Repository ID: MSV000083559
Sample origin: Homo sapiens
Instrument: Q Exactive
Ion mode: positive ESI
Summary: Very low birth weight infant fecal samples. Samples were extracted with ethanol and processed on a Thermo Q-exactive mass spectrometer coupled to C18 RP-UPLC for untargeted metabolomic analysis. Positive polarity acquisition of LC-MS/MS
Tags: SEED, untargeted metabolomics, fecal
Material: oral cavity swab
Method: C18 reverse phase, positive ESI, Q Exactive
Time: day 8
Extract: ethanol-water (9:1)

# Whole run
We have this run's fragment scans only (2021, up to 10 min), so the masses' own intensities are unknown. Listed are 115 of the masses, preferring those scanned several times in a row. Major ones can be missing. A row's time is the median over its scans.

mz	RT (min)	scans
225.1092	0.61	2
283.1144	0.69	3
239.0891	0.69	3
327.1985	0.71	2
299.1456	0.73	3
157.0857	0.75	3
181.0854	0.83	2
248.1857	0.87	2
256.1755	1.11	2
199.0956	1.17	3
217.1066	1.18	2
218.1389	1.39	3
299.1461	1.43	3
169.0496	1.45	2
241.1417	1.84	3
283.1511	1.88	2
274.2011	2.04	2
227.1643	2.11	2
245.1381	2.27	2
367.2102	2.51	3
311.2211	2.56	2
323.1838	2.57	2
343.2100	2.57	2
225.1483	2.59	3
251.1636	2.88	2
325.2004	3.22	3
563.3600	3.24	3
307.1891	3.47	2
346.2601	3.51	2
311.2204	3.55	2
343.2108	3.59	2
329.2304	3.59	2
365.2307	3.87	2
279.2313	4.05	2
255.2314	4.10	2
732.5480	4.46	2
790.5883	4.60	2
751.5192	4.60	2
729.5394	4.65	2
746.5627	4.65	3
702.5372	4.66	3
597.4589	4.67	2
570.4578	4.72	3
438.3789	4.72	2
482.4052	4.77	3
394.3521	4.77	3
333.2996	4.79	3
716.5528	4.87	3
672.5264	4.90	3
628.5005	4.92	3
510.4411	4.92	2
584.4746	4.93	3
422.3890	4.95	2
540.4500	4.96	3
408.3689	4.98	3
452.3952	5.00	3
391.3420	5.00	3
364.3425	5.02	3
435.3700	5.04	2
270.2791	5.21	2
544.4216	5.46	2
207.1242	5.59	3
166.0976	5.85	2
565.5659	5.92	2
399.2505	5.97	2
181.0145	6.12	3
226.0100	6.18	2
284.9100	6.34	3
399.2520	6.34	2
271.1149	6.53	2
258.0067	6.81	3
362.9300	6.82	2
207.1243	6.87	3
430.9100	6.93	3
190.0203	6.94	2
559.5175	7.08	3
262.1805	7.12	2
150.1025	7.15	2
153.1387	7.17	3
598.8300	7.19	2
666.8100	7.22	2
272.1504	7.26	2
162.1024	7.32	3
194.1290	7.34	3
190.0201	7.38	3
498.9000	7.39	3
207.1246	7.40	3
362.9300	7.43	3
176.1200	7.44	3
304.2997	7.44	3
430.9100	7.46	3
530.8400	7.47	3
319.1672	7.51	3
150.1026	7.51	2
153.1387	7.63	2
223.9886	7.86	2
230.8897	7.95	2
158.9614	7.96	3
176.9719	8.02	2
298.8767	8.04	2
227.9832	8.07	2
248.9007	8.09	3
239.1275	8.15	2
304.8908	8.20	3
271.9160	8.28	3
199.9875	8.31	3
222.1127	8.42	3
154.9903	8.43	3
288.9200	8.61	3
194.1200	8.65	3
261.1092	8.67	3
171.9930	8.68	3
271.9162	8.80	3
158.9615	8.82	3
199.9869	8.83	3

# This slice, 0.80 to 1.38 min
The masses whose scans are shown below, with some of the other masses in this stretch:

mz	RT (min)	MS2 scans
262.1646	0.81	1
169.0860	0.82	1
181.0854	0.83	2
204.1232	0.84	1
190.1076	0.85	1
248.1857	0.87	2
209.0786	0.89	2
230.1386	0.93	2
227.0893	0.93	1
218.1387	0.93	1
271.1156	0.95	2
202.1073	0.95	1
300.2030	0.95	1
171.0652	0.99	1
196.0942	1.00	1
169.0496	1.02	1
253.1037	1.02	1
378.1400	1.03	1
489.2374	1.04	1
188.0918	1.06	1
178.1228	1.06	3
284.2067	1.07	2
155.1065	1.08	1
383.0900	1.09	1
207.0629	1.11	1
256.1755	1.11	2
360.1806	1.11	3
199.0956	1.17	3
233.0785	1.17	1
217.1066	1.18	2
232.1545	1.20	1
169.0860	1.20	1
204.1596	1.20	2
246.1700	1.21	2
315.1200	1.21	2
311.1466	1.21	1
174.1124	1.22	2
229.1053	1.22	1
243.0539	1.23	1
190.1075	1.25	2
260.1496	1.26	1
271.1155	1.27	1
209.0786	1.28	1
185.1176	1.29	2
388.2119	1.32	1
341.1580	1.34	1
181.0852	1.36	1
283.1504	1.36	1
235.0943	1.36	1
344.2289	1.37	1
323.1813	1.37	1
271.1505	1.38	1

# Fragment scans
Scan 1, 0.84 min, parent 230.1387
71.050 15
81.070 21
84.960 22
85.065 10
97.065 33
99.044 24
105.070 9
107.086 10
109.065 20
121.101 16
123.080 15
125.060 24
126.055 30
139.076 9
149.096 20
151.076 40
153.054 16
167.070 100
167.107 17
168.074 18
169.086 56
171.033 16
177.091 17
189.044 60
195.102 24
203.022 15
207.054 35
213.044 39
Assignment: Ion formula C11H20NO4+; adduct and structure open. Estimated probability 0.96.
Annotated peaks: 71.050 = C4H7O+; 81.070 = C6H9+; 85.065 = C5H9O+; 97.065 = C6H9O+; 99.044 = C5H7O2+; 105.070 = C8H9+; 107.086 = C8H11+; 109.065 = C7H9O+; 121.101 = C9H13+; 125.060 = C7H9O2+; 139.076 = C8H11O2+ (loss of C3H9NO2); 149.096 = C10H13O+; 151.076 = C9H11O2+; 153.054 = C8H9O3+; 167.070 = C9H11O3+; 167.107 = C10H15O2+ (loss of CH5NO2); 169.086 = C9H13O3+ (loss of C2H7NO); 177.091 = C11H13O2+ (loss of 2 H2O + NH3); 195.102 = C11H15O3+ (loss of H2O + NH3)

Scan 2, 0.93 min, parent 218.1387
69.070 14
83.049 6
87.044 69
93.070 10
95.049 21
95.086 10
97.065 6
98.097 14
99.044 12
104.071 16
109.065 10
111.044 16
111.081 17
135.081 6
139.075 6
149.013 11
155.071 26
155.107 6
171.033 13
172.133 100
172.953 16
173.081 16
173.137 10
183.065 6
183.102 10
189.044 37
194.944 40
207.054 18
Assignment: Ion formula C10H20NO4+; adduct and structure open. Estimated probability 1.00.
Annotated peaks: 69.070 = C5H9+; 83.049 = C5H7O+; 87.044 = C4H7O2+; 93.070 = C7H9+; 95.049 = C6H7O+; 95.086 = C7H11+; 97.065 = C6H9O+; 98.097 = C6H12N+; 99.044 = C5H7O2+; 104.071 = C4H10NO2+; 109.065 = C7H9O+; 111.044 = C6H7O2+; 111.081 = C7H11O+; 135.081 = C9H11O+; 139.075 = C8H11O2+; 155.071 = C8H11O3+; 155.107 = C9H15O2+ (loss of CH5NO2); 172.133 = C9H18NO2+ (loss of CH2O2); 173.081 = C8H13O4+ (loss of C2H7N); 183.102 = C10H15O3+ (loss of H2O + NH3)

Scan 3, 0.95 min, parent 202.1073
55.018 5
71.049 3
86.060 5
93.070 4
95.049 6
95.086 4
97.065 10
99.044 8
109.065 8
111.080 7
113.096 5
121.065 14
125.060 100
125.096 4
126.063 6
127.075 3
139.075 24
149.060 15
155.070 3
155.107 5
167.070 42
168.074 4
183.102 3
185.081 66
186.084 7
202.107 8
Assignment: Ion formula C9H16NO4+; adduct and structure open. Estimated probability 1.00.
Annotated peaks: 55.018 = C3H3O+; 95.049 = C6H7O+; 95.086 = C7H11+; 97.065 = C6H9O+; 99.044 = C5H7O2+; 109.065 = C7H9O+ (loss of C2H7NO3); 111.080 = C7H11O+ (loss of C2H5NO3); 113.096 = C7H13O+ (loss of C2H3NO3); 121.065 = C8H9O+; 125.060 = C7H9O2+ (loss of C2H7NO2); 139.075 = C8H11O2+ (loss of CH5NO2); 149.060 = C9H9O2+ (loss of 2 H2O + NH3); 167.070 = C9H11O3+ (loss of H2O + NH3); 185.081 = C9H13O4+ (loss of NH3); 202.107 = precursor

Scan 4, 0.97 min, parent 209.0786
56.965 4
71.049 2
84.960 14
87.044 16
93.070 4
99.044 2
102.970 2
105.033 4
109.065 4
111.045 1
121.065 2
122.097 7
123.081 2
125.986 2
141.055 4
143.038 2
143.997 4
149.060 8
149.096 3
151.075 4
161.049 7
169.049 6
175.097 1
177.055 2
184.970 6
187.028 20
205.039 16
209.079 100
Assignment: Ion formula C9H14NaO4+; adduct and structure open. Another ion of the same compound would help confirm this.

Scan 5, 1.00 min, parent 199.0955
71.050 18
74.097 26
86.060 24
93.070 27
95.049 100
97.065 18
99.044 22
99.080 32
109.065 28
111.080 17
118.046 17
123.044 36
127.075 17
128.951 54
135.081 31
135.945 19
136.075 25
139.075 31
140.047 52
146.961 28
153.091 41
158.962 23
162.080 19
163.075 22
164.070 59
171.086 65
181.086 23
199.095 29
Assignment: Ion C10H15O4+, likely [M+H]+ of C10H14O4; structure open. Estimated probability 0.96.
Annotated peaks: 71.050 = C4H7O+; 93.070 = C7H9+; 95.049 = C6H7O+; 97.065 = C6H9O+; 99.044 = C5H7O2+; 99.080 = C6H11O+; 109.065 = C7H9O+ (loss of C3H6O3); 111.080 = C7H11O+ (loss of C3H4O3); 123.044 = C7H7O2+ (loss of C3H8O2); 127.075 = C7H11O2+ (loss of C3H4O2); 135.081 = C9H11O+ (loss of CH2O2 + H2O); 139.075 = C8H11O2+ (loss of C2H4O2); 140.047 = C7H8O3+•; 153.091 = C9H13O2+ (loss of CH2O2); 163.075 = C10H11O2+ (loss of 2 H2O); 181.086 = C10H13O3+ (loss of H2O); 199.095 = precursor

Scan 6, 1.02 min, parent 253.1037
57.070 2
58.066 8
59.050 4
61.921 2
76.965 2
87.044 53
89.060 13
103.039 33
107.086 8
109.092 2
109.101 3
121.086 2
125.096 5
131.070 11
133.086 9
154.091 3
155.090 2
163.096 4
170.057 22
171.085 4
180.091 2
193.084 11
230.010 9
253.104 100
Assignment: Ion C11H18NaO5+, likely [M+Na]+ of C11H18O5; structure open. This scan alone may not settle the call. Estimated probability 0.75.
Annotated peaks: 57.070 = C4H9+; 59.050 = C3H7O+; 87.044 = C4H7O2+; 89.060 = C4H9O2+; 103.039 = C4H7O3+; 107.086 = C8H11+; 109.101 = C8H13+; 121.086 = C5H13O3+; 125.096 = C8H13O+; 131.070 = C6H11O3+; 133.086 = C6H13O3+; 163.096 = C7H15O4+ (loss of C4H3NaO); 170.057 = C8H10O4+•; 193.084 = C9H14NaO3+ (loss of C2H4O2); 253.104 = precursor

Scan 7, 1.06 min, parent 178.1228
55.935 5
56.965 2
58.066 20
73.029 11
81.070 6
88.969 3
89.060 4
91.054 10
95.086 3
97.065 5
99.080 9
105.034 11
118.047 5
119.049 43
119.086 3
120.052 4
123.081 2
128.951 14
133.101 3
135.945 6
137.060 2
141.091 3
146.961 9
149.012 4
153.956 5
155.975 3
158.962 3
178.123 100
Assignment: Ion C11H16NO+, likely [M]+ of C11H16NO; structure open. Estimated probability 0.80.
Annotated peaks: 58.066 = C3H8N+; 81.070 = C6H9+ (loss of C5H7NO); 91.054 = C7H7+ (loss of C4H9NO); 95.086 = C7H11+ (loss of C4H5NO); 97.065 = C6H9O+ (loss of C5H7N); 99.080 = C6H11O+ (loss of C5H5N); 105.034 = C7H5O+ (loss of C4H11N); 119.049 = C8H7O+ (loss of C3H9N); 119.086 = C9H11+ (loss of C2H5NO); 133.101 = C10H13+ (loss of CH3NO); 178.123 = precursor
Chance of each structure for C11H16NO [M]+: trimethyl(phenacyl)azanium, C[N+](C)(C)CC(=O)c1ccccc1, p=50%; none of these, p=50%

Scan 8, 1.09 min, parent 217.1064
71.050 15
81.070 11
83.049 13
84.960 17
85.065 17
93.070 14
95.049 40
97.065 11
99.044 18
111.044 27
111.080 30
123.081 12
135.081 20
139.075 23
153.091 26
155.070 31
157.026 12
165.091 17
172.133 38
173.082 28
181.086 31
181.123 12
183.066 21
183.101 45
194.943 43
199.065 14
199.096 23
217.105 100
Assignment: Neutral losses: H2O to 199.096, 2 H2O to 181.086, CH2O2 + H2O to 153.091, C5H8O4 to 85.065. Low-mass fragments fit 93.070 C7H9+, 81.070 C6H9+, 71.050 C4H7O+. Formula: undetermined. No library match.

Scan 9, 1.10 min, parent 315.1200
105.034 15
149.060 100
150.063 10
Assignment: Tentative formulas, best first: C13H19N2O7+, score 0.11. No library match.

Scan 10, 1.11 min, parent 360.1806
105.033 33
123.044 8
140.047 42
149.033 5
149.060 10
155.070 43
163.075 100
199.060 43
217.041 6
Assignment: Best ion formula, uncertain: C20H26NO5+. Estimated probability 0.81.
Annotated peaks: 105.033 = C7H5O+; 123.044 = C7H7O2+; 140.047 = C7H8O3+•; 149.060 = C9H9O2+; 155.070 = C8H11O3+; 163.075 = C10H11O2+; 199.060 = C9H11O5+
Chance of each structure for C20H22O5 [M+NH4]+: Di(propylene glycol) dibenzoate, CC(COCC(C)OC(=O)c1ccccc1)OC(=O)c1ccccc1, p=32%; 2-(2-benzoyloxypropoxy)propyl benzoate, CC(COC(=O)c1ccccc1)OCC(C)OC(=O)c1ccccc1, p=10%; 3-(3-benzoyloxypropoxy)propyl benzoate, O=C(OCCCOCCCOC(=O)c1ccccc1)c1ccccc1, p=9%; 2-(1-benzoyloxypropan-2-yloxy)propyl benzoate, CC(COC(=O)c1ccccc1)OC(C)COC(=O)c1ccccc1, p=4%; none of these, p=45%

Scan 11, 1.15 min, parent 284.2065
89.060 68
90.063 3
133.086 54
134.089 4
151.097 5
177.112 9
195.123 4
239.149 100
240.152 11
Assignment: Tentatively 3,6,9,12,15-Pentaoxaheptadecan-1-ol, CCOCCOCCOCCOCCOCCO (C12H26O6, [M+NH4]+). Estimated probability 0.55. Likely class: Organooxygen compounds.
Annotated peaks: 89.060 = C4H9O2+; 133.086 = C6H13O3+; 151.097 = C6H15O4+; 195.123 = C8H19O5+ (loss of C4H11NO); 239.149 = C10H23O6+ (loss of C2H7N)
Chance of each structure for C12H26O6 [M+NH4]+: 3,6,9,12,15-Pentaoxaheptadecan-1-ol, CCOCCOCCOCCOCCOCCO, p=55%; none of these, p=45%

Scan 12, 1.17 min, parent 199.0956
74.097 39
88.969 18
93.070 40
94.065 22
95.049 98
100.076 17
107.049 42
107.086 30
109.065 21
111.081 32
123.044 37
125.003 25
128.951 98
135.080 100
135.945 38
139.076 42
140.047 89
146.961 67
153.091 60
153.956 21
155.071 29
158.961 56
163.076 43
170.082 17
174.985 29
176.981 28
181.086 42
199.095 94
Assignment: Neutral losses: 2 H2O to 163.076, CH2O2 to 153.091, C2H4O2 to 139.076, CH2O2 + H2O to 135.080. Low-mass fragments fit 107.086 C8H11+, 94.065 C6H8N+, 93.070 C7H9+. Formula: undetermined. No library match.

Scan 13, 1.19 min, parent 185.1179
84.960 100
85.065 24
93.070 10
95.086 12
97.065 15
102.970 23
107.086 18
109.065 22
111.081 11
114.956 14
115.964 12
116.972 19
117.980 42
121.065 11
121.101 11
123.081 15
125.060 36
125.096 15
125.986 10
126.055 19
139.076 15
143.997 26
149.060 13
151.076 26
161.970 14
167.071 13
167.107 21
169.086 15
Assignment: Ion C10H17O3+, likely [M+H]+ of C10H16O3; structure open. Much of the strong signal is not assigned to this ion.

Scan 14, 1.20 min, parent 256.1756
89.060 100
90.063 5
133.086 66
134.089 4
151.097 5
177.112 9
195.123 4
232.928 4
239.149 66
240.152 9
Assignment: [M+NH4]+ of C10H22O6: pentaethylene glycol, OCCOCCOCCOCCOCCO. Estimated probability 0.90. Likely class: Organooxygen compounds.
Annotated peaks: 89.060 = C4H9O2+ (*CCOCCO); 133.086 = C6H13O3+ (*CCOCCOCCO); 151.097 = C6H15O4+ (*OCCOCCOCCO); 177.112 = C8H17O4+ (*CCOCCOCCOCCO); 239.149 = C10H23O6+ (loss of NH3)
Chance of each structure for C10H22O6 [M+NH4]+: pentaethylene glycol, OCCOCCOCCOCCOCCO, p=90%; none of these, p=10%

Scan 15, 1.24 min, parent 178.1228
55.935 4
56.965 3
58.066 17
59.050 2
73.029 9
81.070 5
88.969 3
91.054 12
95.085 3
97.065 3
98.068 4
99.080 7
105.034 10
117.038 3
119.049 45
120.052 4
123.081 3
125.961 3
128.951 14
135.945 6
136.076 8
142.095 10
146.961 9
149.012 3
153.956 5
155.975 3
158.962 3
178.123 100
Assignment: Tentatively trimethyl(phenacyl)azanium, C[N+](C)(C)CC(=O)c1ccccc1 or a related isomer (C11H16NO, [M]+). Estimated probability 0.51.
Annotated peaks: 58.066 = C3H8N+; 59.050 = C3H7O+; 81.070 = C6H9+ (loss of C5H7NO); 91.054 = C7H7+ (loss of C4H9NO); 95.085 = C7H11+ (loss of C4H5NO); 97.065 = C6H9O+ (loss of C5H7N); 99.080 = C6H11O+ (loss of C5H5N); 105.034 = C7H5O+ (loss of C4H11N); 119.049 = C8H7O+ (loss of C3H9N); 136.076 = C8H10NO+ (loss of C3H6); 178.123 = precursor
Chance of each structure for C11H16NO [M]+: trimethyl(phenacyl)azanium, C[N+](C)(C)CC(=O)c1ccccc1, p=50%; none of these, p=50%

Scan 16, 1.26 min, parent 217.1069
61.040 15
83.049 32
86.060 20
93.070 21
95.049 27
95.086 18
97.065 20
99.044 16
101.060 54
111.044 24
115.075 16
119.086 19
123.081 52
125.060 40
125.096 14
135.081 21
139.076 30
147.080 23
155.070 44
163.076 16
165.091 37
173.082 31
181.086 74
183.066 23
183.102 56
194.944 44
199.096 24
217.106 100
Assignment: Best ion formula, uncertain: C10H17O5+. This scan alone may not settle the call. Estimated probability 0.84.
Annotated peaks: 83.049 = C5H7O+; 93.070 = C7H9+; 95.049 = C6H7O+; 95.086 = C7H11+; 97.065 = C6H9O+; 99.044 = C5H7O2+; 101.060 = C5H9O2+; 111.044 = C6H7O2+; 115.075 = C6H11O2+; 119.086 = C9H11+; 125.060 = C7H9O2+ (loss of C3H8O3); 125.096 = C8H13O+ (loss of C2H4O4); 135.081 = C9H11O+; 139.076 = C8H11O2+ (loss of C2H6O3); 155.070 = C8H11O3+ (loss of C2H6O2); 163.076 = C10H11O2+ (loss of 3 H2O); 173.082 = C8H13O4+ (loss of C2H4O); 181.086 = C10H13O3+ (loss of 2 H2O); 183.066 = C9H11O4+; 199.096 = C10H15O4+ (loss of H2O); 217.106 = precursor

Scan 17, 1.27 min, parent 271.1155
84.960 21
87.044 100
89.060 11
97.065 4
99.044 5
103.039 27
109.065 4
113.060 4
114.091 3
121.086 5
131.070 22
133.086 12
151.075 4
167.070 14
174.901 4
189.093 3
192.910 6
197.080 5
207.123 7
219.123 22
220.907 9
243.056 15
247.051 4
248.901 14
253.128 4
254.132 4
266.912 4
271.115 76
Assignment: Best ion formula, uncertain: C11H20NaO6+. Another ion of the same compound would help confirm this. Estimated probability 0.73.
Annotated peaks: 87.044 = C4H7O2+; 89.060 = C4H9O2+; 97.065 = C6H9O+; 99.044 = C5H7O2+; 103.039 = C4H7O3+; 121.086 = C5H13O3+; 131.070 = C6H11O3+; 133.086 = C6H13O3+; 167.070 = C9H11O3+; 197.080 = C10H13O4+; 207.123 = C9H19O5+ (loss of C2HNaO); 219.123 = C10H19O5+ (loss of CHNaO); 271.115 = precursor

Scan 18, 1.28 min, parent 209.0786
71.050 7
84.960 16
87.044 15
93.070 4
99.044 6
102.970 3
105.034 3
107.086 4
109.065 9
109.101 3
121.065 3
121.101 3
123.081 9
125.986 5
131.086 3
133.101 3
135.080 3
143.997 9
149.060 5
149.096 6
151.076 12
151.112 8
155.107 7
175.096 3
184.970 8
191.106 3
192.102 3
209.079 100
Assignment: Ion C9H14NaO4+, likely [M+Na]+ of C9H14O4; structure open. Another ion of the same compound would help confirm this. Estimated probability 0.78.
Annotated peaks: 71.050 = C4H7O+; 87.044 = C4H7O2+; 93.070 = C7H9+; 99.044 = C5H7O2+; 105.034 = C7H5O+; 107.086 = C8H11+; 109.065 = C7H9O+; 121.065 = C8H9O+; 135.080 = C9H11O+; 149.060 = C9H9O2+; 151.076 = C9H11O2+; 209.079 = precursor

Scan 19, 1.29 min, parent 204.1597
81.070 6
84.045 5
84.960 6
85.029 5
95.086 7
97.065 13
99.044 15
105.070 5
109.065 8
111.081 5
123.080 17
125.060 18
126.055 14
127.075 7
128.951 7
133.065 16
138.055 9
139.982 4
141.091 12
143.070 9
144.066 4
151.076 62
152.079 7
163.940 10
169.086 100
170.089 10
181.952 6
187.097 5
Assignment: Best ion formula, uncertain: C10H22NO3+. Much of the strong signal is not assigned to this ion.

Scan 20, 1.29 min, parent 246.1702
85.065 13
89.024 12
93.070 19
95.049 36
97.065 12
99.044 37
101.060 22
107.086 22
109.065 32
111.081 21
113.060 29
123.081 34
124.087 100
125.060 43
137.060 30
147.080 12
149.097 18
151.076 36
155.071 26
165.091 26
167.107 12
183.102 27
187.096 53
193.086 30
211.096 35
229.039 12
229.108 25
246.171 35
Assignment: Best ion formula, uncertain: C12H24NO4+. Estimated probability 0.77.
Annotated peaks: 85.065 = C5H9O+; 89.024 = C3H5O3+; 93.070 = C7H9+; 95.049 = C6H7O+; 97.065 = C6H9O+; 99.044 = C5H7O2+; 101.060 = C5H9O2+; 107.086 = C8H11+; 109.065 = C7H9O+; 111.081 = C7H11O+; 113.060 = C6H9O2+; 125.060 = C7H9O2+; 147.080 = C10H11O+; 149.097 = C10H13O+; 151.076 = C9H11O2+; 165.091 = C10H13O2+; 167.107 = C10H15O2+; 183.102 = C10H15O3+; 187.096 = C9H15O4+ (loss of C3H9N); 246.171 = precursor

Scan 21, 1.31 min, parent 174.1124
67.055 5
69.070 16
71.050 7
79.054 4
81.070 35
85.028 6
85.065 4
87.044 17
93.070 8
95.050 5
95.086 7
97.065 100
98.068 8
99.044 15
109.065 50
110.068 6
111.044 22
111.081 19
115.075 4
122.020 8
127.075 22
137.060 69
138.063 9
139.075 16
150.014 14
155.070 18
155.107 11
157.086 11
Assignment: Ion C8H16NO3+, likely [M+NH4]+ of C8H12O3; structure open. Estimated probability 0.97.
Annotated peaks: 67.055 = C5H7+; 69.070 = C5H9+; 71.050 = C4H7O+; 79.054 = C6H7+; 81.070 = C6H9+ (loss of C2H7NO3); 85.028 = C4H5O2+ (loss of C4H11NO); 85.065 = C5H9O+ (loss of C3H7NO2); 87.044 = C4H7O2+ (loss of C4H9NO); 93.070 = C7H9+; 95.050 = C6H7O+; 95.086 = C7H11+ (loss of CH5NO3); 97.065 = C6H9O+ (loss of C2H7NO2); 99.044 = C5H7O2+ (loss of C3H9NO); 109.065 = C7H9O+; 111.044 = C6H7O2+; 111.081 = C7H11O+ (loss of CH5NO2); 115.075 = C6H11O2+ (loss of C2H5NO); 127.075 = C7H11O2+ (loss of CH5NO); 139.075 = C8H11O2+ (loss of H2O + NH3); 157.086 = C8H13O3+ (loss of NH3)

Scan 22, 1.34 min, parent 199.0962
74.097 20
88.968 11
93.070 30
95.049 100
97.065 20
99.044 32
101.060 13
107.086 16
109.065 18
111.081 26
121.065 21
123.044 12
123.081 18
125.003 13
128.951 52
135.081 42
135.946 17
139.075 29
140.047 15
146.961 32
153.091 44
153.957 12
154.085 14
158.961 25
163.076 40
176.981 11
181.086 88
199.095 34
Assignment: Ion C10H15O4+, likely [M+H]+ of C10H14O4; structure open. Estimated probability 0.90.
Annotated peaks: 93.070 = C7H9+; 95.049 = C6H7O+; 97.065 = C6H9O+; 99.044 = C5H7O2+; 101.060 = C5H9O2+ (loss of C5H6O2); 107.086 = C8H11+ (loss of C2H4O4); 109.065 = C7H9O+ (loss of C3H6O3); 111.081 = C7H11O+ (loss of C3H4O3); 121.065 = C8H9O+ (loss of C2H6O3); 123.044 = C7H7O2+ (loss of C3H8O2); 135.081 = C9H11O+ (loss of CH2O2 + H2O); 139.075 = C8H11O2+ (loss of C2H4O2); 140.047 = C7H8O3+•; 153.091 = C9H13O2+ (loss of CH2O2); 163.076 = C10H11O2+ (loss of 2 H2O); 181.086 = C10H13O3+ (loss of H2O); 199.095 = precursor

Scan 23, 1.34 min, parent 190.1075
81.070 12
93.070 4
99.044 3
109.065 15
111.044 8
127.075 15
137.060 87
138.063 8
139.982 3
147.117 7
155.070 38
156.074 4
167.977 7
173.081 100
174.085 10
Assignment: Ion formula C8H16NO4+; adduct and structure open. Estimated probability 1.00.
Annotated peaks: 81.070 = C6H9+; 93.070 = C7H9+; 109.065 = C7H9O+; 111.044 = C6H7O2+; 127.075 = C7H11O2+ (loss of CH5NO2); 137.060 = C8H9O2+ (loss of 2 H2O + NH3); 155.070 = C8H11O3+ (loss of H2O + NH3); 173.081 = C8H13O4+ (loss of NH3)

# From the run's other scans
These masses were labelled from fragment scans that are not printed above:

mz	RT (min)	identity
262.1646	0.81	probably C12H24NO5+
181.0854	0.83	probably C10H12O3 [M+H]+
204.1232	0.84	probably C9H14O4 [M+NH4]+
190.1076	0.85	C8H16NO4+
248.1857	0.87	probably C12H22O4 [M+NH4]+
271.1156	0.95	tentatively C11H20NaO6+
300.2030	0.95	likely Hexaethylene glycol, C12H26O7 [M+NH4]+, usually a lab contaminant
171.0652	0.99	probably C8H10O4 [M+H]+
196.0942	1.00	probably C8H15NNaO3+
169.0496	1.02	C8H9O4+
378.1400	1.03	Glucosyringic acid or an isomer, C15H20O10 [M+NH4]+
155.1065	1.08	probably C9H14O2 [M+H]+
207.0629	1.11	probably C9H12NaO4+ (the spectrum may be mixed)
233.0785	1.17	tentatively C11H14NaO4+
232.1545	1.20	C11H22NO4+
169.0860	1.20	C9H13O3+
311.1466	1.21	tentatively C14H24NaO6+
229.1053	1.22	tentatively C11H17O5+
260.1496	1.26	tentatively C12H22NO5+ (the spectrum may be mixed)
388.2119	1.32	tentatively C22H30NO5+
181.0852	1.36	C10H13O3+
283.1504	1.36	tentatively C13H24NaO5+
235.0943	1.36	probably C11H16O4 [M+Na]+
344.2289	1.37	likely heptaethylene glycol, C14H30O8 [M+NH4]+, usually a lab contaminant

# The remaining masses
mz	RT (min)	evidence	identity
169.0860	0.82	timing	probably [M+H-H2O]+ of the molecule that gives 204.1232 (C9H14O4)
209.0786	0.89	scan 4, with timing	probably [M+Na]+ of the molecule that gives 204.1232 (C9H14O4)
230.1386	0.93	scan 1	C11H20NO4+
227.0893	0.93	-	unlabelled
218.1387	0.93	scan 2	C10H20NO4+
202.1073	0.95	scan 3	C9H16NO4+
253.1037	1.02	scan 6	probably C11H18O5 [M+Na]+
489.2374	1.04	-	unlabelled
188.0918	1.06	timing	probably [M+NH4]+ of the molecule that gives 171.0652 (C8H10O4)
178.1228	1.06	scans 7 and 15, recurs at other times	tentatively trimethyl(phenacyl)azanium or an isomer, C11H16NO [M]+ (perhaps background, or a peak's tail)
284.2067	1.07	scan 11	tentatively 3,6,9,12,15-Pentaoxaheptadecan-1-ol, C12H26O6 [M+NH4]+, usually a lab contaminant
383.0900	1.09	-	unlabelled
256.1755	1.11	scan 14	pentaethylene glycol, C10H22O6 [M+NH4]+, usually a lab contaminant
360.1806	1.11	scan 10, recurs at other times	tentatively C20H26NO5+ (perhaps background, or a peak's tail)
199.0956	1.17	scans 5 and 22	probably C10H14O4 [M+H]+
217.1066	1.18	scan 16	tentatively C10H17O5+
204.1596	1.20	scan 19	tentatively C10H22NO3+ (the spectrum may be mixed)
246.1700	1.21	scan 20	tentatively C12H24NO4+
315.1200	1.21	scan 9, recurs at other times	unlabelled (perhaps background, or a peak's tail)
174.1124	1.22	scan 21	probably C8H12O3 [M+NH4]+
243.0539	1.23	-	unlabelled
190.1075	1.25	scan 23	C8H16NO4+
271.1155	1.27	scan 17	tentatively C11H20NaO6+
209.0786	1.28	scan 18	probably C9H14O4 [M+Na]+
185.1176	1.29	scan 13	probably C10H16O3 [M+H]+ (the spectrum may be mixed)
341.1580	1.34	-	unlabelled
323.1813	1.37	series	likely a PEG-type polymer or detergent, in a series with steps of C2H4O
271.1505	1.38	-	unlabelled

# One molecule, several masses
- At 0.84 min, 3 masses probably come from one molecule, C9H14O4: 204.1232 [M+NH4]+, 209.0786 [M+Na]+ and 169.0860 [M+H-H2O]+.
- At 0.99 min, 2 masses probably come from one molecule, C8H10O4: 171.0652 [M+H]+ and 188.0918 [M+NH4]+.